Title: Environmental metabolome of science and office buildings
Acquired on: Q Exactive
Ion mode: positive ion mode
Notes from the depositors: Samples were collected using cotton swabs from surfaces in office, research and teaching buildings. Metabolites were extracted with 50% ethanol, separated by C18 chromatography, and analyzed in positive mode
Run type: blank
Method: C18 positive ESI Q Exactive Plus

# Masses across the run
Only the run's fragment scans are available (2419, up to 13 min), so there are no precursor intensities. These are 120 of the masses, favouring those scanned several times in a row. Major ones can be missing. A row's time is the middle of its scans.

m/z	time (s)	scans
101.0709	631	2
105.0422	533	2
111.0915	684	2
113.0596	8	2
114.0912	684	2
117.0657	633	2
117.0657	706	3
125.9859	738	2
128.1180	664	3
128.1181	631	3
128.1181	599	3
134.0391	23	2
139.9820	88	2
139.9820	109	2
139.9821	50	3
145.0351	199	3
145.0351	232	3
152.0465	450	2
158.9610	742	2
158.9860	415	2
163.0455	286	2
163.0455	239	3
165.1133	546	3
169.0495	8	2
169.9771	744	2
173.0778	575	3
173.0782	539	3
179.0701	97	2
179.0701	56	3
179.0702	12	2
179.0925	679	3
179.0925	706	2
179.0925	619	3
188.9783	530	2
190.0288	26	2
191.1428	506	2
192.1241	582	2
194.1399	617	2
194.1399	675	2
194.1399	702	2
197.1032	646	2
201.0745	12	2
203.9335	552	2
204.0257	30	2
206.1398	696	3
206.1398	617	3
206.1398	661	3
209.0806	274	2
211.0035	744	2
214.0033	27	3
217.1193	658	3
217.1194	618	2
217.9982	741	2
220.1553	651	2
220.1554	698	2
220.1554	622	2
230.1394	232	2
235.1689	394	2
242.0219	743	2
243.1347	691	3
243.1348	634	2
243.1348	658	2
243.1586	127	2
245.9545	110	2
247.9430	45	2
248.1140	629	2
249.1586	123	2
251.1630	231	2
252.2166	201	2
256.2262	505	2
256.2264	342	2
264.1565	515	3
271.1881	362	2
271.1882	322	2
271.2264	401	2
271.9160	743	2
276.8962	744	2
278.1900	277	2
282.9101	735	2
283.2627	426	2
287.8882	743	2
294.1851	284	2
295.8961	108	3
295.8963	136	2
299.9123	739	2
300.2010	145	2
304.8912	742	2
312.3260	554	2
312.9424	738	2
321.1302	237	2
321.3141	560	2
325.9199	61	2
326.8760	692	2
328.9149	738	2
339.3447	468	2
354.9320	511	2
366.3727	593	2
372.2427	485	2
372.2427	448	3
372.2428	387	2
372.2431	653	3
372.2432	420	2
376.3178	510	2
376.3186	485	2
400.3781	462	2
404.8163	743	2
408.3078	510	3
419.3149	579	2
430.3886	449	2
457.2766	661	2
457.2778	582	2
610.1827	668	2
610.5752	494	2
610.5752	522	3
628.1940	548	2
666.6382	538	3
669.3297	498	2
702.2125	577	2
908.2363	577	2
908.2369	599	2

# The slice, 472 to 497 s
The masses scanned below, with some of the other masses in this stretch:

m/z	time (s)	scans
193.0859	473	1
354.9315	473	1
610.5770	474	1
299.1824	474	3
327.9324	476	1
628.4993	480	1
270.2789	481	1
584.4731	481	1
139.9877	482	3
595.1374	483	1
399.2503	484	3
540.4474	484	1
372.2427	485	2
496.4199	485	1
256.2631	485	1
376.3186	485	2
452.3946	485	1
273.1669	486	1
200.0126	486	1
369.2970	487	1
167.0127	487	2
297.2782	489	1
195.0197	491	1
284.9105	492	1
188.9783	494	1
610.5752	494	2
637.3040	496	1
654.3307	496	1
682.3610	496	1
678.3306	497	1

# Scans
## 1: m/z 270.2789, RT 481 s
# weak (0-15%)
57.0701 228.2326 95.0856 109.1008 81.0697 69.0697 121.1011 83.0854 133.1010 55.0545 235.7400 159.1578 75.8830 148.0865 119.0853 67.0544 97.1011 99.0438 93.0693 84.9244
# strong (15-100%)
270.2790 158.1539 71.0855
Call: Losses from the precursor: C3H6 to 228.2326. Assigned ions: 158.1539 C9H20NO+, 71.0855 C5H11+. Likely formula C17H35NO ([M+H]+, ion C17H36NO+).

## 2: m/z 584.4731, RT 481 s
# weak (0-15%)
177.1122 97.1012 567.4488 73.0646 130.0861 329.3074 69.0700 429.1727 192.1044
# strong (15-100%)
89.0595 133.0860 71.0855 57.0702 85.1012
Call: Peaks explained: 177.1122 C8H17O4+, 133.0860 C6H13O3+, 89.0595 C4H9O2+, 85.1012 C6H13+, 71.0855 C5H11+, 57.0702 C4H9+. Tentatively CCCCCCCCCCCCCCOCCOCCOCCOCCOCCOCCOCCOCCO or a related isomer (C30H62O9, [M+NH4]+). Class: Organooxygen compounds.

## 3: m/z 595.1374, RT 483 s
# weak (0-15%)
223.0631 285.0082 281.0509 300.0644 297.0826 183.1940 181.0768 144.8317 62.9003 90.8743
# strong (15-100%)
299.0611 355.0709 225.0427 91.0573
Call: Likely siloxane background ion.

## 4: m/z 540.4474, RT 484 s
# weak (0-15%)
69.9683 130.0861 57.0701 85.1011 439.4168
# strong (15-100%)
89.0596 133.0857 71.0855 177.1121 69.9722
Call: Fragment formulas: 85.1011 C6H13+, 71.0855 C5H11+, 57.0701 C4H9+. Tentatively CCCCCCCCCCCCCCOCCOCCOCCOCCOCCOCCOCCO or a related isomer (C28H58O8, [M+NH4]+). Class: Organooxygen compounds.

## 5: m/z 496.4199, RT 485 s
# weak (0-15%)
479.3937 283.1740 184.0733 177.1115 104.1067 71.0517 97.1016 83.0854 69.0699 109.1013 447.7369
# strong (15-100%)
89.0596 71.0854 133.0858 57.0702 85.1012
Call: Fragments: 71.0854 C5H11+, 57.0702 C4H9+. Tentatively 3,6,9,12,15,18-Hexaoxadotriacontan-1-ol, CCCCCCCCCCCCCCOCCOCCOCCOCCOCCOCCO or a related isomer (C26H54O7, [M+NH4]+). Class: Organooxygen compounds.

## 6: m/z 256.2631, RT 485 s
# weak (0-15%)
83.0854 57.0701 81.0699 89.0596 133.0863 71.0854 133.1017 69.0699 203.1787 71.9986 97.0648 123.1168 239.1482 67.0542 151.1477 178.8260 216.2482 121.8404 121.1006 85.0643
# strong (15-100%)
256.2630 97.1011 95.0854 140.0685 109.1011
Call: Fragment formulas: 109.1011 C8H13+, 97.1011 C7H13+, 95.0854 C7H11+. Ion formula probably C16H34NO+.

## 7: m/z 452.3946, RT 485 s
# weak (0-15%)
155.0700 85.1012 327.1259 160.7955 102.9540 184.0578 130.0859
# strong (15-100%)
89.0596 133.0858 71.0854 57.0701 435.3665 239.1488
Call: Peaks explained: 435.3665 C24H51O6+, 71.0854 C5H11+, 57.0701 C4H9+. Tentatively CCCCCCCCCCCCCCOCCOCCOCCOCCOCCO or a related isomer (C24H50O6, [M+NH4]+).

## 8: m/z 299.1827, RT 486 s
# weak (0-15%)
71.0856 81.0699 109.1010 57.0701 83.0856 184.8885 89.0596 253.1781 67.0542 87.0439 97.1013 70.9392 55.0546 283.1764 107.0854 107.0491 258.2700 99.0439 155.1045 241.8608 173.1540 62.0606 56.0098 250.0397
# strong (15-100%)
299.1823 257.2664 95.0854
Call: Losses from the precursor: CH2O2 to 253.1781. Ion formula probably C14H28NaO5+. This scan alone may not settle the call.
Structure candidates for C14H28O5 [M+Na]+, most likely first:
2,3,14-trihydroxytetradecanoic acid, O=C(O)C(O)C(O)CCCCCCCCCCCO (0.12)
something else (0.88)

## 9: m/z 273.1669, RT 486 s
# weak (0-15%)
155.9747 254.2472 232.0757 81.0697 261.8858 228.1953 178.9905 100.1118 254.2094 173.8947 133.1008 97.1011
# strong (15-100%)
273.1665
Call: Fragments with one fitting formula: 133.1008 C10H13+, 100.1118 C6H14N+, 97.1011 C7H13+, 81.0697 C6H9+. No confident formula. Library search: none.

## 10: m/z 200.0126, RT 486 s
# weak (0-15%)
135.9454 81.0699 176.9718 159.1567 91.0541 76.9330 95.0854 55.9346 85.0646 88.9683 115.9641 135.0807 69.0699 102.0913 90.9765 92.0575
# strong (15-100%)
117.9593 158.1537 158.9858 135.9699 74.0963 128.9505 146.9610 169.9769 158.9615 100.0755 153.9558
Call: Fragments with one fitting formula: 91.0541 C7H7+. No confident formula. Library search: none.

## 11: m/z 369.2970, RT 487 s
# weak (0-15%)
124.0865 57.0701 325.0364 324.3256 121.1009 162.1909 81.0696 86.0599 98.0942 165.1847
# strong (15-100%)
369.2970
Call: Tentatively 2-[2-(2-tetradecoxyethoxy)ethoxy]ethanol, CCCCCCCCCCCCCCOCCOCCOCCO or a related isomer (C20H42O4, [M+Na]+). Class: Organooxygen compounds. Another ion of the same compound would help confirm this.

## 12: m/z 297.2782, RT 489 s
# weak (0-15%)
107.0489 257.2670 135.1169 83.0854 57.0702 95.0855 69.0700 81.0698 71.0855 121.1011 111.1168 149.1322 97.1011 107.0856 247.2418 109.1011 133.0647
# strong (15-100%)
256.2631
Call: Peaks explained: 135.1169 C10H15+, 83.0854 C6H11+, 57.0702 C4H9+. Likely formula C19H36O2 ([M+H]+, ion C19H37O2+). Some main peaks are unassigned, so the spectrum may be mixed.

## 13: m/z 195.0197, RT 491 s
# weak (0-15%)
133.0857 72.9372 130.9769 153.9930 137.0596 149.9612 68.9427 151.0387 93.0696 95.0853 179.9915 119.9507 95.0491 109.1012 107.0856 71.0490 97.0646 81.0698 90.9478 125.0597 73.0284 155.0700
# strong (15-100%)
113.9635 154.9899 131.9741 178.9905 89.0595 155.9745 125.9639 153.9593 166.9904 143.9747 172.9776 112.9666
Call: Losses from the precursor: C2H7N to 149.9612. Fragments with one fitting formula: 95.0491 C6H7O+. No confident formula. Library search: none.

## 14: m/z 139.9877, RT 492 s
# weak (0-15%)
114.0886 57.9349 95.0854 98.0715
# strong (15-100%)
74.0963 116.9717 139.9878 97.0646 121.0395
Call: Likely inorganic or metal-containing ion. This scan alone may not settle the call.

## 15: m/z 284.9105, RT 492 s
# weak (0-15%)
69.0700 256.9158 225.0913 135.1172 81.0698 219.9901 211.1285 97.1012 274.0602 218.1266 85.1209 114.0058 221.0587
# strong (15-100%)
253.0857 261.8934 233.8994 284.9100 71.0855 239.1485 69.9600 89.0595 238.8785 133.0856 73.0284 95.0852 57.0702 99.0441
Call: Likely inorganic or metal-containing ion. This scan alone may not settle the call.

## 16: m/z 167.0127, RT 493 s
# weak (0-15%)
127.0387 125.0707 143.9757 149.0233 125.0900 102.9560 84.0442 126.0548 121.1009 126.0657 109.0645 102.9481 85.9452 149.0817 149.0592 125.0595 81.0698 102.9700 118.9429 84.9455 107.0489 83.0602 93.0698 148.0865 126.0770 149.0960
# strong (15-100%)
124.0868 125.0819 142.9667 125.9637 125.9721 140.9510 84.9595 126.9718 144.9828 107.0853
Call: Likely inorganic or metal-containing ion. This scan alone may not settle the call.

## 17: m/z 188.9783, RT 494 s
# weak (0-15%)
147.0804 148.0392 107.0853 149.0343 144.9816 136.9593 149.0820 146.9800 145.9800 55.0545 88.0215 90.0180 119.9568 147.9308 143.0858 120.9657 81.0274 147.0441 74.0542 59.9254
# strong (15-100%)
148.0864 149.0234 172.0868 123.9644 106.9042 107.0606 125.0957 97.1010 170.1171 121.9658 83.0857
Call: Likely inorganic or metal-containing ion. This scan alone may not settle the call.

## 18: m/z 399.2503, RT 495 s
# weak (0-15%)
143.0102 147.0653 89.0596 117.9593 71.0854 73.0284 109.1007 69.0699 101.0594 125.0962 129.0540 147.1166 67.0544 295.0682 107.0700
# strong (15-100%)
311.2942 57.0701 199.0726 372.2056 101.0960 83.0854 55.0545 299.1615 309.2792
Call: Assigned ions: 299.1615 C12H28O6P+, 199.0726 C6H16O5P+, 101.0960 C6H13O+, 83.0854 C6H11+, 57.0701 C4H9+, 55.0545 C4H7+. [M+H]+ of C18H39O7P: Tri(butoxyethyl)phosphate, CCCCOCCOP(=O)(OCCOCCCC)OCCOCCCC. Class: Organic phosphoric acids and derivatives.
Structure candidates for C18H39O7P [M+H]+, most likely first:
Tri(butoxyethyl)phosphate, CCCCOCCOP(=O)(OCCOCCCC)OCCOCCCC (0.91)
something else (0.09)

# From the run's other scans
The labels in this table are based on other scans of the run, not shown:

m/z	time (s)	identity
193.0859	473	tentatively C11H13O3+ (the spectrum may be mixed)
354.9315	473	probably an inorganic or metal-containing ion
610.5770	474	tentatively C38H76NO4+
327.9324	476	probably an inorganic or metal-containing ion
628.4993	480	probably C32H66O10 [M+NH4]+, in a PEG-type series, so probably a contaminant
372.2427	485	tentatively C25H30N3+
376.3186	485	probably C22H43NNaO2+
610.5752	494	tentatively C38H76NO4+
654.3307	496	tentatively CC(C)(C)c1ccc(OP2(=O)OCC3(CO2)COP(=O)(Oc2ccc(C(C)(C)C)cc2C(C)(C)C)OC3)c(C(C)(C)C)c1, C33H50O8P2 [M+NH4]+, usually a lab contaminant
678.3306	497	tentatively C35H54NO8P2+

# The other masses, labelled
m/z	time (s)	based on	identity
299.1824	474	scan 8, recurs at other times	tentatively C14H28NaO5+ (perhaps background, or a peak's tail)
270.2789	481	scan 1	probably C17H35NO [M+H]+
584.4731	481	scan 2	tentatively CCCCCCCCCCCCCCOCCOCCOCCOCCOCCOCCOCCOCCO or an isomer, C30H62O9 [M+NH4]+, usually a lab contaminant
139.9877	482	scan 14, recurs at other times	probably an inorganic or metal-containing ion (perhaps background, or a peak's tail)
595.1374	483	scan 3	probably a siloxane background ion
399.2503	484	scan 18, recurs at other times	Tri(butoxyethyl)phosphate, C18H39O7P [M+H]+, usually a lab contaminant (perhaps background, or a peak's tail)
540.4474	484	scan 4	tentatively CCCCCCCCCCCCCCOCCOCCOCCOCCOCCOCCOCCO or an isomer, C28H58O8 [M+NH4]+, usually a lab contaminant
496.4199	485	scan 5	tentatively 3,6,9,12,15,18-Hexaoxadotriacontan-1-ol or an isomer, C26H54O7 [M+NH4]+, usually a lab contaminant
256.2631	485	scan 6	tentatively C16H34NO+
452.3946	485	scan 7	tentatively CCCCCCCCCCCCCCOCCOCCOCCOCCOCCO or an isomer, C24H50O6 [M+NH4]+, usually a lab contaminant
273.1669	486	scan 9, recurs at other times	not assigned (perhaps background, or a peak's tail)
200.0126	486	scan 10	not assigned
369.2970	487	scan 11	tentatively 2-[2-(2-tetradecoxyethoxy)ethoxy]ethanol or an isomer, C20H42O4 [M+Na]+, usually a lab contaminant
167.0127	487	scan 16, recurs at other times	probably an inorganic or metal-containing ion (perhaps background, or a peak's tail)
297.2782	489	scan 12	probably C19H36O2 [M+H]+ (the spectrum may be mixed)
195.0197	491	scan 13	not assigned
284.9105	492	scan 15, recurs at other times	probably an inorganic or metal-containing ion (perhaps background, or a peak's tail)
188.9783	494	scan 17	probably an inorganic or metal-containing ion
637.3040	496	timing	probably [M+H]+ of the molecule that gives 654.3307 (C33H50O8P2), usually a lab contaminant
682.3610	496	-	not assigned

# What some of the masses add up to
- At 496 s, 2 masses probably come from one molecule, tentatively CC(C)(C)c1ccc(OP2(=O)OCC3(CO2)COP(=O)(Oc2ccc(C(C)(C)C)cc2C(C)(C)C)OC3)c(C(C)(C)C)c1 (C33H50O8P2), usually a lab contaminant: 654.3307 [M+NH4]+ and 637.3040 [M+H]+.